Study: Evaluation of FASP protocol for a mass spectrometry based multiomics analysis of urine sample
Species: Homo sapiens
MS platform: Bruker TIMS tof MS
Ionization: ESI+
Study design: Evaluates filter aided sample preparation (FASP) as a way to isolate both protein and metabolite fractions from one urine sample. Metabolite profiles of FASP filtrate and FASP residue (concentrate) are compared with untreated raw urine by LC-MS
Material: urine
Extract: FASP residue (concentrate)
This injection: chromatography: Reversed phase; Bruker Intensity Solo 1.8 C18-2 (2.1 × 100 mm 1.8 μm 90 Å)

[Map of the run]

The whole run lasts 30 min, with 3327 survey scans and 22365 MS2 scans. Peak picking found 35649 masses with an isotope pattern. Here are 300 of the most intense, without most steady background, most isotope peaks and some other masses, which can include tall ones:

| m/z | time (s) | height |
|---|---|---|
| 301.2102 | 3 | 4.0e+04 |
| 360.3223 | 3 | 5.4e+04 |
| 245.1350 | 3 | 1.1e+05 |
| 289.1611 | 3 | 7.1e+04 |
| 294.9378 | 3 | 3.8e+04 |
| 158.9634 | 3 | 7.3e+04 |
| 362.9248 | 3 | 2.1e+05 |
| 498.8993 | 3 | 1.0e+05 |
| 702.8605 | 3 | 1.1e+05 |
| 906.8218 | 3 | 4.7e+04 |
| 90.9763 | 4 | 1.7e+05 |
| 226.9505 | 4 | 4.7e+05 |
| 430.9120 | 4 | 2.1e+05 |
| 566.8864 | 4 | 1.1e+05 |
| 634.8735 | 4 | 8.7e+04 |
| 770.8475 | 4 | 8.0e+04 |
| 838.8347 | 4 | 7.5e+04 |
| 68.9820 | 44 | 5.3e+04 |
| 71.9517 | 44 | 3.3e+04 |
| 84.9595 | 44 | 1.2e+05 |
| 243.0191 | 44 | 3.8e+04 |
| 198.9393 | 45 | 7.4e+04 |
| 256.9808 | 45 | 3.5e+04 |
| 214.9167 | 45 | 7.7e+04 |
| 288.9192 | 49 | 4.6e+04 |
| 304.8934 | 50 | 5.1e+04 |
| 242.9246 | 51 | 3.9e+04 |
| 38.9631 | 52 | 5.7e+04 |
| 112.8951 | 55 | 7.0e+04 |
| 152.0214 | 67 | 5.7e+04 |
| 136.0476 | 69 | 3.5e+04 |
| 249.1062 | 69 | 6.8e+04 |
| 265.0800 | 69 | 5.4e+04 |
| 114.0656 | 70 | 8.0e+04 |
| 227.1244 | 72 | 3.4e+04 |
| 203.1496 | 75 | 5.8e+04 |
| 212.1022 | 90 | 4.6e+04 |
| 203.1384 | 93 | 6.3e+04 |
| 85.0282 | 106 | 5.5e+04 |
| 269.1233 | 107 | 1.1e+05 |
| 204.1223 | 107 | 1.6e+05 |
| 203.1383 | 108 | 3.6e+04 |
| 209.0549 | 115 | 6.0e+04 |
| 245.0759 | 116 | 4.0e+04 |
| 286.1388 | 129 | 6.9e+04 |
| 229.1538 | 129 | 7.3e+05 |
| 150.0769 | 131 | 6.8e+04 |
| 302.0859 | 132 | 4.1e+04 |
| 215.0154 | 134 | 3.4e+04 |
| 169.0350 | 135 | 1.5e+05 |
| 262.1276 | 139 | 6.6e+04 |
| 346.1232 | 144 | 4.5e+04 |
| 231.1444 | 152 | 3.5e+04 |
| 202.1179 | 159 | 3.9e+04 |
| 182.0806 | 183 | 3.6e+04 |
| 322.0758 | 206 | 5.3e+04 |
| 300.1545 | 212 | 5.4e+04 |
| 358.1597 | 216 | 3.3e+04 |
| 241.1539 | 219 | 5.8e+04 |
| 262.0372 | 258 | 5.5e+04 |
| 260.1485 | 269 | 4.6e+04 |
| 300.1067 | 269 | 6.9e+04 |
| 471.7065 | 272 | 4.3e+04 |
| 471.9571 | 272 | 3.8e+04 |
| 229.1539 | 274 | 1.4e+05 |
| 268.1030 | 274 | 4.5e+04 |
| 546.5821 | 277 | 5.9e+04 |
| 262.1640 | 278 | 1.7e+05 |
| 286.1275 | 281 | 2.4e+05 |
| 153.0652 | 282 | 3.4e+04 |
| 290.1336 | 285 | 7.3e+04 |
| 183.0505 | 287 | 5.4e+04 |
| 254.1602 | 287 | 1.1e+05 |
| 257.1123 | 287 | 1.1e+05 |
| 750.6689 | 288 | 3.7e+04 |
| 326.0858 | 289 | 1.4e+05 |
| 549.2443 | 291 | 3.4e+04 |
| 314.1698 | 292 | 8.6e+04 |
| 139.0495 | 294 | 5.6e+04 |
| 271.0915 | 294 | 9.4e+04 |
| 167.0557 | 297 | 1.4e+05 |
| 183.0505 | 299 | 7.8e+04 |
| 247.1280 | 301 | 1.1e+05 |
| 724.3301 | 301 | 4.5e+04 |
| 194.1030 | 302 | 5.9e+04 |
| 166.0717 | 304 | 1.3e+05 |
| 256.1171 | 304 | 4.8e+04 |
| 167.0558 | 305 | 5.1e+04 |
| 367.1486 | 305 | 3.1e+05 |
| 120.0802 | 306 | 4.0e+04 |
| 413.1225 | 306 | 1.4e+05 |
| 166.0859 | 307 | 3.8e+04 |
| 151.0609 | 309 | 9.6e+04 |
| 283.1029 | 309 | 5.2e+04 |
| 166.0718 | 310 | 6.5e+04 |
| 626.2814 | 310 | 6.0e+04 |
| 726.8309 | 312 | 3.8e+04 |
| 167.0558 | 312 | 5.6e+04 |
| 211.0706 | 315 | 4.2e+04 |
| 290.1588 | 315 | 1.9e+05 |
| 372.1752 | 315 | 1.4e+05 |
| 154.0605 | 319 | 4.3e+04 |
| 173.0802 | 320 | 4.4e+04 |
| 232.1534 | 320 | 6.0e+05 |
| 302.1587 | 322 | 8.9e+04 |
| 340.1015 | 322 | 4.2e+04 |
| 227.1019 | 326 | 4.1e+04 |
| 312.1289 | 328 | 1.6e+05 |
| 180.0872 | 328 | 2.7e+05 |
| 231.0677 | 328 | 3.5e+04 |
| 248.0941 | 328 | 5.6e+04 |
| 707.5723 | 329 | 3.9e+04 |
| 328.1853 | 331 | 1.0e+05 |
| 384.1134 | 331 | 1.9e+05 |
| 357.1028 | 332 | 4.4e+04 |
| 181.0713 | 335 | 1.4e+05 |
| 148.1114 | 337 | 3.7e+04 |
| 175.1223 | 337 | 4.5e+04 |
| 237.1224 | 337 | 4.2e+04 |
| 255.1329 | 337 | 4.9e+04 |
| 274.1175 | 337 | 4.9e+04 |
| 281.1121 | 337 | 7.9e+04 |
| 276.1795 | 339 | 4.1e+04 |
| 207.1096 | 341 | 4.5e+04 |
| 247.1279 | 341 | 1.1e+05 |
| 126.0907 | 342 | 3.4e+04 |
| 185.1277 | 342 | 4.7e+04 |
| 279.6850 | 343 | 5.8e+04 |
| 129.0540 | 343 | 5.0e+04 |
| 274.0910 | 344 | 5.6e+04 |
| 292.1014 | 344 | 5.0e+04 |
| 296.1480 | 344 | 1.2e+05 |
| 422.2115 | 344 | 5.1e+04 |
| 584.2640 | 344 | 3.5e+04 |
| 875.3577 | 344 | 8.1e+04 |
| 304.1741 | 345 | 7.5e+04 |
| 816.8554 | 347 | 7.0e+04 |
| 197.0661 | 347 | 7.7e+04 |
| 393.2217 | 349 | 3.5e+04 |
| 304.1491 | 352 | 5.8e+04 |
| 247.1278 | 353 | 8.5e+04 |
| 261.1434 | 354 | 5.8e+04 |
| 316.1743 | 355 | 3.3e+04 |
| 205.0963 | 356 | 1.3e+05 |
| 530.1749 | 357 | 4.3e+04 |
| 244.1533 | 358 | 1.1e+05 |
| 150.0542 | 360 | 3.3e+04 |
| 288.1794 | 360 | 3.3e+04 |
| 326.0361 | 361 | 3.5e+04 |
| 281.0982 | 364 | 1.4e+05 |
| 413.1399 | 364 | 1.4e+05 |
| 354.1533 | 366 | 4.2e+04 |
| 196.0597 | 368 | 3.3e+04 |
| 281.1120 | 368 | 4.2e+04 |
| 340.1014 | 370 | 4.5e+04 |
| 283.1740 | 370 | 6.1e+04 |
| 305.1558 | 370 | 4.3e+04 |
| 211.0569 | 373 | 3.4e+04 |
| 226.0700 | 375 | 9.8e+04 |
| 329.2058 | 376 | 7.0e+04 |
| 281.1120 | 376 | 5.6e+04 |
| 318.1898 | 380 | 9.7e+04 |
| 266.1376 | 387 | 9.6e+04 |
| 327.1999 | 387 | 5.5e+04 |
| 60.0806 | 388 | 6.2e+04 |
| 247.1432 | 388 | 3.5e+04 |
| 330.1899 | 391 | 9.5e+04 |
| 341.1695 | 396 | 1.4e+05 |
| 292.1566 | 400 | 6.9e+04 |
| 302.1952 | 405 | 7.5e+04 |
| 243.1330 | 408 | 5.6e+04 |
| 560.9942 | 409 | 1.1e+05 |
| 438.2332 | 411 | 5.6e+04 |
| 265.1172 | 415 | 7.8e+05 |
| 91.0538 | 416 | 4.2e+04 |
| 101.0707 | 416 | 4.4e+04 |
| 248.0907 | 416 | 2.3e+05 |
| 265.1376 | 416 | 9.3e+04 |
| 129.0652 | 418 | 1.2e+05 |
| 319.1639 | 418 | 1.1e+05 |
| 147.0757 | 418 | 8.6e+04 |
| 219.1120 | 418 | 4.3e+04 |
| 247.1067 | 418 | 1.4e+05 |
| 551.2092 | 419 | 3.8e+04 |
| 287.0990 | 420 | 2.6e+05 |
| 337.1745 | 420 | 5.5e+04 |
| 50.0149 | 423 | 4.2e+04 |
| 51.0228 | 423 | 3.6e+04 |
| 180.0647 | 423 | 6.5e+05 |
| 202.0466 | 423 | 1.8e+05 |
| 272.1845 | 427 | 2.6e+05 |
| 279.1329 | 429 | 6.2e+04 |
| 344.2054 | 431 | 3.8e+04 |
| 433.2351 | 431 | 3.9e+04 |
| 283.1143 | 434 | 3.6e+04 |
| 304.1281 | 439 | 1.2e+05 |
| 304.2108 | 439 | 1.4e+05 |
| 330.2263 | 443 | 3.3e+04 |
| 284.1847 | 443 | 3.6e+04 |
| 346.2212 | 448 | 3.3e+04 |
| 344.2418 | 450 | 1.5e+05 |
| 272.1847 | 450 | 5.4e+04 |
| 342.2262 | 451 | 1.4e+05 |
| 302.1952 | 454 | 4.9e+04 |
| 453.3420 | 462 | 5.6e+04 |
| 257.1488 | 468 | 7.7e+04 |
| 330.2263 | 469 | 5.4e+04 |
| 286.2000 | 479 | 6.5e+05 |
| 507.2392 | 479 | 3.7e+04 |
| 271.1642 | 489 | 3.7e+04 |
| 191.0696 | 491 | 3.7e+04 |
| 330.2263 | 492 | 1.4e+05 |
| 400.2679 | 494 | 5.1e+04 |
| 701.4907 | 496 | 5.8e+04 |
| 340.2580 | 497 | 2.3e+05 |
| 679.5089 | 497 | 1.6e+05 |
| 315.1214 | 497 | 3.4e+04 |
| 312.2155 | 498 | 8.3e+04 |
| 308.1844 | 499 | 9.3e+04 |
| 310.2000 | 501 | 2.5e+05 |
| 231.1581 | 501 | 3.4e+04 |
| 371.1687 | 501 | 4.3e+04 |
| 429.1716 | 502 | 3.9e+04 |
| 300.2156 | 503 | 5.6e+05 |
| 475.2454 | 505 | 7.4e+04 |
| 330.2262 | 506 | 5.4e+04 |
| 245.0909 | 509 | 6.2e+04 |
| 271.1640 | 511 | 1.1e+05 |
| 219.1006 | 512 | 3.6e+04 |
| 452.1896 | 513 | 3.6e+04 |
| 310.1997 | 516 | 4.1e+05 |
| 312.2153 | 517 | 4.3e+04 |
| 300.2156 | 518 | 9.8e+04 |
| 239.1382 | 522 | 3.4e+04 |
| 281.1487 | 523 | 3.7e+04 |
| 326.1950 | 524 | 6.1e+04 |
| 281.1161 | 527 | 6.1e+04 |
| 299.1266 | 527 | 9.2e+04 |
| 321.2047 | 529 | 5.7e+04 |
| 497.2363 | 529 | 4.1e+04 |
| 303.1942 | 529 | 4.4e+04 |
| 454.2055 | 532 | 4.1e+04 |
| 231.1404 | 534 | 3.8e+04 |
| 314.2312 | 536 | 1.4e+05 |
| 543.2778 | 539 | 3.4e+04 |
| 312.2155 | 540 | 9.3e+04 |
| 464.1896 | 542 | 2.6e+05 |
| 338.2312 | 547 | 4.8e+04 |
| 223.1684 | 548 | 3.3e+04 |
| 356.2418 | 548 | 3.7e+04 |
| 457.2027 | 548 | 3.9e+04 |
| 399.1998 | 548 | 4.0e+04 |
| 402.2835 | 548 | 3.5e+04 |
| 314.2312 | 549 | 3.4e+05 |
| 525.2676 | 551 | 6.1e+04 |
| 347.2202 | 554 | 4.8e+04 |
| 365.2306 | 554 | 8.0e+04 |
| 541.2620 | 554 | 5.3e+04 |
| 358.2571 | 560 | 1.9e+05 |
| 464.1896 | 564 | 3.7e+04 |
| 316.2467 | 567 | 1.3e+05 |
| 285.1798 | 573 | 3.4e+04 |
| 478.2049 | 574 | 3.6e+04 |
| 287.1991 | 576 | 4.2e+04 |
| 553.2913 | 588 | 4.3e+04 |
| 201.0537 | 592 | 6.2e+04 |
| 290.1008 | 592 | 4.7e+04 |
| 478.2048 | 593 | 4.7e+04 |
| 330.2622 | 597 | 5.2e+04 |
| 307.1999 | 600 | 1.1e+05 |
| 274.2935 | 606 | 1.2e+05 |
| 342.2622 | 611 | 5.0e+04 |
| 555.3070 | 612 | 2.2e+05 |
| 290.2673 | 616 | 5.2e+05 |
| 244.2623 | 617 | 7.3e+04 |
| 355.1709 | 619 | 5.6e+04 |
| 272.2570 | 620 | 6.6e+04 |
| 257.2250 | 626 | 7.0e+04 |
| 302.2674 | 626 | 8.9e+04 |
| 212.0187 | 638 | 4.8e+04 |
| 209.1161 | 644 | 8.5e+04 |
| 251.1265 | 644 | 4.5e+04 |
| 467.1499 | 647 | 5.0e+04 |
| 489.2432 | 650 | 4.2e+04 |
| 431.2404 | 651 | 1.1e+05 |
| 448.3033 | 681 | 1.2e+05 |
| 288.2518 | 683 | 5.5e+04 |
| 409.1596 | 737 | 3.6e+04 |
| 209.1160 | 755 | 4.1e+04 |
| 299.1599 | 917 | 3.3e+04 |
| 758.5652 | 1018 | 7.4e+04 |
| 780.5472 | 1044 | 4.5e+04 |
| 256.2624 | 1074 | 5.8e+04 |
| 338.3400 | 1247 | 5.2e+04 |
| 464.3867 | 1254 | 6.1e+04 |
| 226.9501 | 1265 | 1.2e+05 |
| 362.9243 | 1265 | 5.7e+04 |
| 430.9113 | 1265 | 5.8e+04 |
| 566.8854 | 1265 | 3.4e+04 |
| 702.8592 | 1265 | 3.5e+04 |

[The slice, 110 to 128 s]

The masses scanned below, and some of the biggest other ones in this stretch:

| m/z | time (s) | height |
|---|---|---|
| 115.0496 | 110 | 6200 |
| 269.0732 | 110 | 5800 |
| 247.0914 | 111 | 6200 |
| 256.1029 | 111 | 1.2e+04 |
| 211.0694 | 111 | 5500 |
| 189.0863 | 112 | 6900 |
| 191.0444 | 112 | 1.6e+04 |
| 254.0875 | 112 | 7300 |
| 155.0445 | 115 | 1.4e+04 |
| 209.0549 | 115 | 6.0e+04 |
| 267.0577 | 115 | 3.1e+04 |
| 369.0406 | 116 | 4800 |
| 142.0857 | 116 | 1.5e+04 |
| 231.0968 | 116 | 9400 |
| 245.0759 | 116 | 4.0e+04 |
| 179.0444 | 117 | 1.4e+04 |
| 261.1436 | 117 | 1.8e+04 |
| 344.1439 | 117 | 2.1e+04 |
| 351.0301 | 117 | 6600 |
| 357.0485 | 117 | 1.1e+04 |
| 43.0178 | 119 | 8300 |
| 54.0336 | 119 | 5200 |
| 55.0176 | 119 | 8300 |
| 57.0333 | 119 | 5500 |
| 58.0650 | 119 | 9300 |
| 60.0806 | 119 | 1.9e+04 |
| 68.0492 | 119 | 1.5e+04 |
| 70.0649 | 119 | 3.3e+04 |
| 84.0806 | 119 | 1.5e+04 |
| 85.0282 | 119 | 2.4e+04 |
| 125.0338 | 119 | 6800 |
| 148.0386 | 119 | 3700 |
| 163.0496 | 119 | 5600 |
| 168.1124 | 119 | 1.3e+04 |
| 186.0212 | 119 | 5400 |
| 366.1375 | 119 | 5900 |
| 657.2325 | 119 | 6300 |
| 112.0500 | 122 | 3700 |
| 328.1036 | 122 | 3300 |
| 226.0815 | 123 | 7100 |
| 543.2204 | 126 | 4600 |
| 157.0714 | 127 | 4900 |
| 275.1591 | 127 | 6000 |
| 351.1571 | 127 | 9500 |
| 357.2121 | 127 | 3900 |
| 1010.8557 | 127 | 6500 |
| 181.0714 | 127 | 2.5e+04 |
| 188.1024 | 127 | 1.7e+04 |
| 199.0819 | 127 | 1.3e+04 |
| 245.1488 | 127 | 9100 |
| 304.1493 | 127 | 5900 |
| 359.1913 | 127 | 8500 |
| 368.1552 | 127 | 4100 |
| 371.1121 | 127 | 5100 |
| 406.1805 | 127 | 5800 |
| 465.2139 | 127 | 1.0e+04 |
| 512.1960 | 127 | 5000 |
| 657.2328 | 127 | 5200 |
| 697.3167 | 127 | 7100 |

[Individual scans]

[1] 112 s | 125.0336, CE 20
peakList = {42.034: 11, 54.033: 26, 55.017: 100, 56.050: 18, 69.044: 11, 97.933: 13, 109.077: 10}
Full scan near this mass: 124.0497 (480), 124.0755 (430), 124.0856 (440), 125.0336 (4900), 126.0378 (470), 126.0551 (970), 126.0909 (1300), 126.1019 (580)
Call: Composition C5H5N2O2+; not identified further.
Peak assignments:
42.034 C2H4N+ (loss of C3HNO2)
54.033 C3H4N+ (loss of C2HNO2)
55.017 C3H3O+ (loss of C2H2N2O)
69.044 C3H5N2+ (loss of C2O2)

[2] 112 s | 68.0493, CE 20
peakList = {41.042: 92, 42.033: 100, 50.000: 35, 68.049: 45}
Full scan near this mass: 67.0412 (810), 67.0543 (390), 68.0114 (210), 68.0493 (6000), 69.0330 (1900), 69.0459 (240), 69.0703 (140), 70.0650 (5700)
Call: Ion formula probably C4H6N+.

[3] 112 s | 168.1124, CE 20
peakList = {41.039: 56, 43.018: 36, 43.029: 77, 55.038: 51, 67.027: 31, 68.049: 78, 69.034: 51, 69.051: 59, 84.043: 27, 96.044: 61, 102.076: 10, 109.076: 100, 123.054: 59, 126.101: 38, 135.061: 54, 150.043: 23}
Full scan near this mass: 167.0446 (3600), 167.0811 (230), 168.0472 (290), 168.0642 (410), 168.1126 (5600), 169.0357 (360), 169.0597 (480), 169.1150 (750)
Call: Composition C8H14N3O+; not identified further.
Peak assignments:
41.039 C3H5+
43.018 C2H3O+
68.049 C4H6N+
69.034 C4H5O+ (loss of C4H9N3)
84.043 C4H6NO+ (loss of C4H8N2)
96.044 C5H6NO+ (loss of C3H8N2)
109.076 C6H9N2+ (loss of C2H5NO)
123.054 C6H7N2O+ (loss of C2H7N)
126.101 C6H12N3+ (loss of C2H2O)
Candidates for C8H13N3O [M+H]+, with the chance of each:
N-[3-(1H-imidazol-5-yl)propyl]acetamide, CC(=O)NCCCc1c[nH]cn1 (in silico): 0.11
N-[2-(1-methylimidazol-4-yl)ethyl]acetamide, CC(=O)NCCc1cn(C)cn1: 0.04
other: 0.85

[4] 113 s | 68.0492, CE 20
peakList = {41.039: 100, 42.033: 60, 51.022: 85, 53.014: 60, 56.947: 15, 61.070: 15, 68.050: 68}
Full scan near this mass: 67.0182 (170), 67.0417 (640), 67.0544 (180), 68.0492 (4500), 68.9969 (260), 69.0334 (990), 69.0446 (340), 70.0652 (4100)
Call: Appears at about the same time as scan 3, whose fragments include this mass, so it may be a piece formed before the scan. Without that clue: C4H6N+; most likely C4H5N as [M+H]+. No structure assigned.
Peak assignments:
41.039 C3H5+ (loss of HCN)
42.033 C2H4N+ (loss of C2H2)
51.022 C4H3+ (loss of NH3)
68.050 C4H6N+ precursor
Candidates for C4H5N [M+H]+, with the chance of each:
Pyrrole, c1cc[nH]c1: 0.14
cyclobutadienamine, NC1=CC=C1: 0.03
other: 0.83

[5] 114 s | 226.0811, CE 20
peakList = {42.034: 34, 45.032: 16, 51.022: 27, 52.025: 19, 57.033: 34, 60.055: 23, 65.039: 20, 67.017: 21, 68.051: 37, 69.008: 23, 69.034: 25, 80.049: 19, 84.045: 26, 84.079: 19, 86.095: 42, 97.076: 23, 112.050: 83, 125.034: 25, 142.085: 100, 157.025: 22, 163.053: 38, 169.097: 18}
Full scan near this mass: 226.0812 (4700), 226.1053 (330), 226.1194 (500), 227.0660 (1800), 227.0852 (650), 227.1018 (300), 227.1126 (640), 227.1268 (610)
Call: Ion formula probably C9H12N3O4+.
Peak assignments:
42.034 C2H4N+
51.022 C4H3+
57.033 C3H5O+
65.039 C5H5+
67.017 C4H3O+
69.008 C2HN2O+
69.034 C4H5O+
80.049 C5H6N+
97.076 C5H9N2+
112.050 C4H6N3O+
125.034 C5H5N2O2+
142.085 C7H12NO2+ (loss of C2N2O2)
157.025 C5H5N2O4+ (loss of C4H7N)

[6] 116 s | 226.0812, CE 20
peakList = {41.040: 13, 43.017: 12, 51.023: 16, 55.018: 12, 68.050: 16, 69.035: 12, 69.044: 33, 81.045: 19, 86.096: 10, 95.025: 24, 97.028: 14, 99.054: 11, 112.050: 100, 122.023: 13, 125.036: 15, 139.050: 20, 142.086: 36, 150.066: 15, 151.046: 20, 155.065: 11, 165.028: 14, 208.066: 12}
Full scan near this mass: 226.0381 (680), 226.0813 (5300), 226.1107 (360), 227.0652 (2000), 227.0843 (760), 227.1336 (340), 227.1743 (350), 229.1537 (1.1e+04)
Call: Composition C9H12N3O4+; not identified further.
Peak assignments:
43.017 C2H3O+
51.023 C4H3+
55.018 C3H3O+
68.050 C4H6N+
69.044 C3H5N2+
81.045 C4H5N2+
97.028 C5H5O2+
99.054 C4H7N2O+
112.050 C4H6N3O+
122.023 C6H4NO2+
139.050 C6H7N2O2+ (loss of C3H5NO2)
142.086 C7H12NO2+ (loss of C2N2O2)
150.066 C7H8N3O+ (loss of C2H4O3)
165.028 C7H5N2O3+ (loss of C2H7NO)
Candidates for C9H11N3O4 [M+H]+, with the chance of each:
N=c1ccn2c(n1)OC1C(CO)OC2C1O: 0.10
N=c1ccn2c(n1)OCC1C(O)C(O)OC12: 0.09
other: 0.81

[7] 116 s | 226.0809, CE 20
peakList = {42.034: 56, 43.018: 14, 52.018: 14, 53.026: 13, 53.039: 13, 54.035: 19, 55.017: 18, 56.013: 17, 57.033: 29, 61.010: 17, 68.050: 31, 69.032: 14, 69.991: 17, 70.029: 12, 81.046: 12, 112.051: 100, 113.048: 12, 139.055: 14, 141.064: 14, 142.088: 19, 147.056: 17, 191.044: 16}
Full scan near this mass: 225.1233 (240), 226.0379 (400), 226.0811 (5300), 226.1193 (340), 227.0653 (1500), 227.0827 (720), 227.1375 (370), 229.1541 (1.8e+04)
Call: Ion formula probably C9H12N3O4+.
Peak assignments:
42.034 C2H4N+
43.018 C2H3O+
52.018 C3H2N+
53.039 C4H5+
55.017 C3H3O+
56.013 C2H2NO+
57.033 C3H5O+
68.050 C4H6N+
70.029 C3H4NO+
112.051 C4H6N3O+
191.044 C9H7N2O3+ (loss of H2O + NH3)

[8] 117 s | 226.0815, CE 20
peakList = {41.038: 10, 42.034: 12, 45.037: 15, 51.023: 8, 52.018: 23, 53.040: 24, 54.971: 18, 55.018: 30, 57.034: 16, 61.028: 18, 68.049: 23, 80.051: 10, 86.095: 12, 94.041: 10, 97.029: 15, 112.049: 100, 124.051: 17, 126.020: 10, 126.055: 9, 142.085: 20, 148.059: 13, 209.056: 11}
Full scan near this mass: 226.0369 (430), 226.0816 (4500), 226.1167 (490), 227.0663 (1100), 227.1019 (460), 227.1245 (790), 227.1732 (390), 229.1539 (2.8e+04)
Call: Composition C9H12N3O4+; not identified further. This scan alone may not settle the call.
Peak assignments:
41.038 C3H5+
42.034 C2H4N+
51.023 C4H3+
52.018 C3H2N+
55.018 C3H3O+
57.034 C3H5O+
61.028 C2H5O2+
68.049 C4H6N+
94.041 C6H6O+•
97.029 C5H5O2+
124.051 C5H6N3O+
126.055 C6H8NO2+
142.085 C7H12NO2+ (loss of C2N2O2)
148.059 C5H10NO4+ (loss of C4H2N2)
209.056 C9H9N2O4+ (loss of NH3)
Candidates for C9H11N3O4 [M+H]+, with the chance of each:
N=c1ccn2c(n1)OC1C(CO)OC2C1O: 0.09
N=c1ccn2c(n1)OCC1C(O)C(O)OC12: 0.08
other: 0.83

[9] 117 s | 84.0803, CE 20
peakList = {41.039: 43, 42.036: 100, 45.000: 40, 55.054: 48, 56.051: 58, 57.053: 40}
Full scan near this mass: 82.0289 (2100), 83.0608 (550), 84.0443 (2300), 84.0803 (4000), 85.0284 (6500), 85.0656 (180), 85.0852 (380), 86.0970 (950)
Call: Composition C5H10N+; not identified further. This scan alone may not settle the call. Some main peaks are unassigned, so the spectrum may be mixed.

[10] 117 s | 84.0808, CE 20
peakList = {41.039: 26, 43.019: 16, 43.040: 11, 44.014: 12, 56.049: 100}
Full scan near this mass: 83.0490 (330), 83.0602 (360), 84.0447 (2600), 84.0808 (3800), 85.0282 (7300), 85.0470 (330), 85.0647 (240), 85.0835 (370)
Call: C5H10N+; most likely C5H9N as [M+H]+. No structure assigned. This scan alone may not settle the call.
Peak assignments:
41.039 C3H5+ (loss of C2H5N)
56.049 C3H6N+ (loss of C2H4)
Candidates for C5H9N [M+H]+, with the chance of each:
Pentanenitrile, CCCCC#N: 0.37
1,2,3,6-Tetrahydropyridine, C1=CCNCC1: 0.07
2-Methylbutyronitrile, CCC(C)C#N: 0.07
other: 0.49

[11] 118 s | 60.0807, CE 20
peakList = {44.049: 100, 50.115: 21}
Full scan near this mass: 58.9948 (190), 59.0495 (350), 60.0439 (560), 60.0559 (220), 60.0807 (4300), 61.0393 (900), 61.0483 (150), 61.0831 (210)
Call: C3H10N+; most likely C3H9N as [M+H]+. No structure assigned. This scan alone may not settle the call.
Peak assignments:
44.049 C2H6N+ (loss of CH4)

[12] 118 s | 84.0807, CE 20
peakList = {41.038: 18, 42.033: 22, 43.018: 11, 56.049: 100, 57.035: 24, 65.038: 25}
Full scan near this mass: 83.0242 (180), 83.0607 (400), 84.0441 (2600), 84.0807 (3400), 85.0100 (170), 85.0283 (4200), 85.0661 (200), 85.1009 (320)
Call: C5H10N+; most likely C5H9N as [M+H]+. No structure assigned. This scan alone may not settle the call.
Peak assignments:
41.038 C3H5+ (loss of C2H5N)
42.033 C2H4N+ (loss of C3H6)
56.049 C3H6N+ (loss of C2H4)

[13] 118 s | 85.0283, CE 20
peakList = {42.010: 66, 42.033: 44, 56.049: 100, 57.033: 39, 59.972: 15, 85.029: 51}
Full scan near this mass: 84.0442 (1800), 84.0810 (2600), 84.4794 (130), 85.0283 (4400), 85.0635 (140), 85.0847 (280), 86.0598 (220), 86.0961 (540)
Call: Composition C4H5O2+; not identified further. Possibly formed in the source.

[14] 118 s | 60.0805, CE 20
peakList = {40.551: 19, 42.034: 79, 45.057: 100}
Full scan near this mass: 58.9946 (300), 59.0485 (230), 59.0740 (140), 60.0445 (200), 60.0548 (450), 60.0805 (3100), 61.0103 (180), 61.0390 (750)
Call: Composition C3H10N+; not identified further. Possibly formed in the source.

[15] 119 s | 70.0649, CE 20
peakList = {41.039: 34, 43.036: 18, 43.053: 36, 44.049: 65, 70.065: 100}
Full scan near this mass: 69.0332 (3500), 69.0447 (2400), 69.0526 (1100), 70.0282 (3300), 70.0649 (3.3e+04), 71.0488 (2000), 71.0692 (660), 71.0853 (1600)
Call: Composition C4H8N+; not identified further.
Peak assignments:
41.039 C3H5+ (loss of CH3N)
43.053 C3H7+ (loss of HCN)
44.049 C2H6N+ (loss of C2H2)
70.065 C4H8N+ precursor

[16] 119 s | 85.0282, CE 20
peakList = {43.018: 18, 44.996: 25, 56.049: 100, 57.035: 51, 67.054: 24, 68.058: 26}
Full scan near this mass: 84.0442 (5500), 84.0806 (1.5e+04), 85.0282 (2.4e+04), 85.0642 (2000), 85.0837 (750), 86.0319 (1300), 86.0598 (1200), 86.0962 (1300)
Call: Composition C4H5O2+; not identified further. Possibly formed in the source. Some main peaks are unassigned, so the spectrum may be mixed.

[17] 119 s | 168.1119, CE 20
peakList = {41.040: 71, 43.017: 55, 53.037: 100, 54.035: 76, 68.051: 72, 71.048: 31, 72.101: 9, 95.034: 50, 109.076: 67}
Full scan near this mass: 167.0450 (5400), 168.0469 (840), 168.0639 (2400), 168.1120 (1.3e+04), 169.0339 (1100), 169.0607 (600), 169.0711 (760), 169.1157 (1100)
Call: Ion formula probably C8H14N3O+. This scan alone may not settle the call.

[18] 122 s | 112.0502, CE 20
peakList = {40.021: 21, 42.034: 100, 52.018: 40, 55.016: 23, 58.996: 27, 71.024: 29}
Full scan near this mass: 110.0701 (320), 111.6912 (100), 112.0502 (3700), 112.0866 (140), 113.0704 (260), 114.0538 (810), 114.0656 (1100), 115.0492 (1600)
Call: Elutes with scan 5, whose fragments include this mass, so it may be a piece formed before the scan. Going by this scan only: C4H6N3O+; most likely C4H5N3O as [M+H]+. No structure assigned.
Peak assignments:
42.034 C2H4N+ (loss of C2H2N2O)
52.018 C3H2N+ (loss of CH4N2O)
71.024 C2H3N2O+ (loss of C2H3N)
Candidates for C4H5N3O [M+H]+, with the chance of each:
Cytosine, N=c1ccnc(O)[nH]1: 0.29
other: 0.71

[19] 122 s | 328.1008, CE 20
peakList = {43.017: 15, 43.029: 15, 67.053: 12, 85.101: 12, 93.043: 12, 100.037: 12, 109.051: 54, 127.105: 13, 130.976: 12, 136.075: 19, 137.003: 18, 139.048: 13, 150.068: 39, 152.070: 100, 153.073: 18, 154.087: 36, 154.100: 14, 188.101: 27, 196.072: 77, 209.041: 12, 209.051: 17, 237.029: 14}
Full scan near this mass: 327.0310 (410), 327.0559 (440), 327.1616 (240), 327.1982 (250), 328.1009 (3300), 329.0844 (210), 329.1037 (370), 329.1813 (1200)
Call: Tentatively Acetaminophen glucuronide, CC(=O)Nc1ccc(OC2OC(C(=O)O)C(O)C(O)C2O)cc1 or a related isomer (C14H17NO8, [M+H]+).

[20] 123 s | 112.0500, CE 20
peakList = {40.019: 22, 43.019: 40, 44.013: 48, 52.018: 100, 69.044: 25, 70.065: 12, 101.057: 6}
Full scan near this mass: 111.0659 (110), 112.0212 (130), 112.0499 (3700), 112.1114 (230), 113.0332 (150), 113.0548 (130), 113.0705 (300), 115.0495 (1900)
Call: Comes out with scan 5, whose fragments include this mass, so it may be a piece broken off in the ion source. From this scan alone: Tentatively Cytosine, N=c1ccnc(O)[nH]1 (C4H5N3O, [M+H]+).
Peak assignments:
43.019 C2H3O+ (loss of C2H3N3)
44.013 CH2NO+ (loss of C3H4N2)
52.018 C3H2N+ (loss of CH4N2O)
69.044 C3H5N2+ (loss of HNCO)
Candidates for C4H5N3O [M+H]+, with the chance of each:
Cytosine, N=c1ccnc(O)[nH]1: 0.56
other: 0.44

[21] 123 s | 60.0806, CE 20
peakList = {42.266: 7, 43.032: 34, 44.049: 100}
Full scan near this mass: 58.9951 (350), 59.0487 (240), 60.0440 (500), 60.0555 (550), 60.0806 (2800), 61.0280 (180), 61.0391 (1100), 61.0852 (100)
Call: C3H10N+; most likely C3H9N as [M+H]+. No structure assigned. This scan alone may not settle the call.
Peak assignments:
44.049 C2H6N+ (loss of CH4)

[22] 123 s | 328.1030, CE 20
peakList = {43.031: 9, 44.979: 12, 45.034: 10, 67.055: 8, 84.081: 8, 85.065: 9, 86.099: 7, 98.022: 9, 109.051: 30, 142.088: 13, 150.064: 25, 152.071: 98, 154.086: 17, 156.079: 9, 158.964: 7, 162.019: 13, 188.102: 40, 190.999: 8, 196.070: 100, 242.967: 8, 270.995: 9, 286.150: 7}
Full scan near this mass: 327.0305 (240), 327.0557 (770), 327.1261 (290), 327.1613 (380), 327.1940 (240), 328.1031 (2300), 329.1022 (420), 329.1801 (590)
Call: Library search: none. Formula: undetermined. Fragments with one fitting formula: 154.086 C8H12NO2+, 152.071 C8H10NO2+, 84.081 C5H10N+.

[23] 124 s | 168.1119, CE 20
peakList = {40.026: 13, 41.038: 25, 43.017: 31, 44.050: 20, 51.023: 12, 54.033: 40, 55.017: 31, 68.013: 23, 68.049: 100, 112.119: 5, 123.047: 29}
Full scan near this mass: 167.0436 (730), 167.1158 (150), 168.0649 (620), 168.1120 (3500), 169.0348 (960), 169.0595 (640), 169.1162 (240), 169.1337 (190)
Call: Ion formula probably C8H14N3O+. This scan alone may not settle the call.
Peak assignments:
41.038 C3H5+
44.050 C2H6N+
51.023 C4H3+
54.033 C3H4N+
55.017 C3H3O+
68.013 C3H2NO+
68.049 C4H6N+
Candidates for C8H13N3O [M+H]+, with the chance of each:
N-[2-(1-methylimidazol-4-yl)ethyl]acetamide, CC(=O)NCCc1cn(C)cn1: 0.14
other: 0.86

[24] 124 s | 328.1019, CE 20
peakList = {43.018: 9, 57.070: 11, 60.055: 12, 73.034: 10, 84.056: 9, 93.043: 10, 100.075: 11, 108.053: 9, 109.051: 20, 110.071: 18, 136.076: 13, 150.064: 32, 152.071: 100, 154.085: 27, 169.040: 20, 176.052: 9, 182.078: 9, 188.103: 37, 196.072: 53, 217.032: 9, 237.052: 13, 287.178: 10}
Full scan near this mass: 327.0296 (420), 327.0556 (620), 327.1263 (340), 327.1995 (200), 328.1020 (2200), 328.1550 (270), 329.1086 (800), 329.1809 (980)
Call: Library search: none. Formula: undetermined. Precursor loses C6H8O6 to 152.071. Fragments with one fitting formula: 154.085 C8H12NO2+, 110.071 C5H8N3+, 100.075 C5H10NO+, 57.070 C4H9+, 43.018 C2H3O+. Often a marker: 110.071 (histidine immonium); isomers are possible.

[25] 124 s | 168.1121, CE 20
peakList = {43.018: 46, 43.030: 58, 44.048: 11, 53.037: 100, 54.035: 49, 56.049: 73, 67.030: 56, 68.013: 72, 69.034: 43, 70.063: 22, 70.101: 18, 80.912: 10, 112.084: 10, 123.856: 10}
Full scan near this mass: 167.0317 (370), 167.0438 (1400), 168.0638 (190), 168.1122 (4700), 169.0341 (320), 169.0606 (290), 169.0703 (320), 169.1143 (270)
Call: Ion formula probably C8H14N3O+. This scan alone may not settle the call.
Peak assignments:
43.018 C2H3O+
44.048 C2H6N+
56.049 C3H6N+
67.030 C3H3N2+
68.013 C3H2NO+
69.034 C4H5O+ (loss of C4H9N3)
Candidates for C8H13N3O [M+H]+, with the chance of each:
N-[2-(1-methylimidazol-4-yl)ethyl]acetamide, CC(=O)NCCc1cn(C)cn1: 0.14
other: 0.86

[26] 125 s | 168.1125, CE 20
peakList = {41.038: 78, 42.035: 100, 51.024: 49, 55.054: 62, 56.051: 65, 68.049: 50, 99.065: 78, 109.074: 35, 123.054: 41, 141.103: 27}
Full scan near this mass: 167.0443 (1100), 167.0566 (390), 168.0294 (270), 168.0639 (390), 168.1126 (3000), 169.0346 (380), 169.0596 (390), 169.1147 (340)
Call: Ion formula probably C8H14N3O+.

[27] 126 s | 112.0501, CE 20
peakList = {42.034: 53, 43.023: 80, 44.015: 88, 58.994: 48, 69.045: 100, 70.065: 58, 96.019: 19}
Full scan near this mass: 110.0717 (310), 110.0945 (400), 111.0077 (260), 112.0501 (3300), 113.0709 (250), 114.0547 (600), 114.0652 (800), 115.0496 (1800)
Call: Appears at about the same time as scan 5, whose fragments include this mass, so it may be a piece broken off in the ion source. Going by this scan only: C4H6N3O+; most likely C4H5N3O as [M+H]+. No structure assigned. Some main peaks are unassigned, so the spectrum may be mixed.

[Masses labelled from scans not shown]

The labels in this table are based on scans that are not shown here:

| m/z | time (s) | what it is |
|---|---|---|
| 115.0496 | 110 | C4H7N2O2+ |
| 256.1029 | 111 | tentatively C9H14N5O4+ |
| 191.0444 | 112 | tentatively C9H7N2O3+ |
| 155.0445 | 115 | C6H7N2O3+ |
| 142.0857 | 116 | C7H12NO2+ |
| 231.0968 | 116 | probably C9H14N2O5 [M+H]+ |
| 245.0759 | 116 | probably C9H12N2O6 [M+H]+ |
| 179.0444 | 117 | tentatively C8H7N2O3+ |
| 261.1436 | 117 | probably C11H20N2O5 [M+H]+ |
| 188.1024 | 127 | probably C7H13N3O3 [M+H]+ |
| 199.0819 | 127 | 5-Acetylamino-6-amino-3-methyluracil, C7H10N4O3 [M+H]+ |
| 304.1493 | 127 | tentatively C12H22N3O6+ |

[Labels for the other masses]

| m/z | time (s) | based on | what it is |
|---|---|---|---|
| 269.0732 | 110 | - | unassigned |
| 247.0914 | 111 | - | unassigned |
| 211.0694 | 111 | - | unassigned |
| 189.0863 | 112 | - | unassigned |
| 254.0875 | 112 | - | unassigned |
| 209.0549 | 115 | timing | probably [M+H-2H2O]+ of the molecule that gives 245.0759 (C9H12N2O6) |
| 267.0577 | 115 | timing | probably [M+Na]+ of the molecule that gives 245.0759 (C9H12N2O6) |
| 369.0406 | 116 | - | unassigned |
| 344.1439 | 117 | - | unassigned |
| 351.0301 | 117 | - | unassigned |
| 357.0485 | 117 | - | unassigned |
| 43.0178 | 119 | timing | probably an in-source fragment of the molecule that gives 168.1124 (C8H14N3O+) |
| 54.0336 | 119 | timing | probably an in-source fragment of the molecule that gives 125.0338 (C5H5N2O2+) |
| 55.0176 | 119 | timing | probably an in-source fragment of the molecule that gives 125.0338 (C5H5N2O2+) |
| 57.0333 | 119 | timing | probably an in-source fragment of the molecule that gives 85.0282 (C4H5O2+) |
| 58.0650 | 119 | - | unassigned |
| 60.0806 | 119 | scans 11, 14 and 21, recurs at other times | probably C3H9N [M+H]+ (perhaps background, or a peak's tail) |
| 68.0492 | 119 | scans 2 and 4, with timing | C4H6N+, probably an in-source fragment of the molecule that gives 168.1124 (C8H14N3O+) |
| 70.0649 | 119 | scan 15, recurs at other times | C4H8N+ (perhaps background, or a peak's tail) |
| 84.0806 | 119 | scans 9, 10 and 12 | probably C5H9N [M+H]+ |
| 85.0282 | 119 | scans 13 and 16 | probably C4H5O2+ |
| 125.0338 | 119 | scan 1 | C5H5N2O2+ |
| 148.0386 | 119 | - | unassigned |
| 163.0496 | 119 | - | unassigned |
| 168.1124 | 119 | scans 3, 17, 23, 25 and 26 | C8H14N3O+ |
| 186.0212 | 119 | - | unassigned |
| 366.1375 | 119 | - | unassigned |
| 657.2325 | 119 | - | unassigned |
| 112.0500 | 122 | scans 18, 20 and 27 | tentatively Cytosine, C4H5N3O [M+H]+ |
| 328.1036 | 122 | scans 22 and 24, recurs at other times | unassigned (perhaps background, or a peak's tail) |
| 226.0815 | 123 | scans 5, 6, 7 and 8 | tentatively C9H12N3O4+ |
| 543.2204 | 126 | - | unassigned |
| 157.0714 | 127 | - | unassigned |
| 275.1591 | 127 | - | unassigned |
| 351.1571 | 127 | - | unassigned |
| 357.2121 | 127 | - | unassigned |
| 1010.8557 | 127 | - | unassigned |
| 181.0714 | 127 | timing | probably [M+H-H2O]+ of the molecule that gives 199.0819 (5-Acetylamino-6-amino-3-methyluracil) |
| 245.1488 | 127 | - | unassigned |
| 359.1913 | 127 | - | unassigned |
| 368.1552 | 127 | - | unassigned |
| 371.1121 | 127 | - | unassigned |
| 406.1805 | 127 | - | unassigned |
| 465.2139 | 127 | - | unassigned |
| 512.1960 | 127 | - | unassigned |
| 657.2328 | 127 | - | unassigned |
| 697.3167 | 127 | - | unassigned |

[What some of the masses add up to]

- At 116 s, 3 masses probably come from one molecule, C9H12N2O6: 245.0759 [M+H]+, 267.0577 [M+Na]+ and 209.0549 [M+H-2H2O]+.
- At 127 s, 2 masses probably come from one molecule, 5-Acetylamino-6-amino-3-methyluracil (C7H10N4O3): 199.0819 [M+H]+ and 181.0714 [M+H-H2O]+.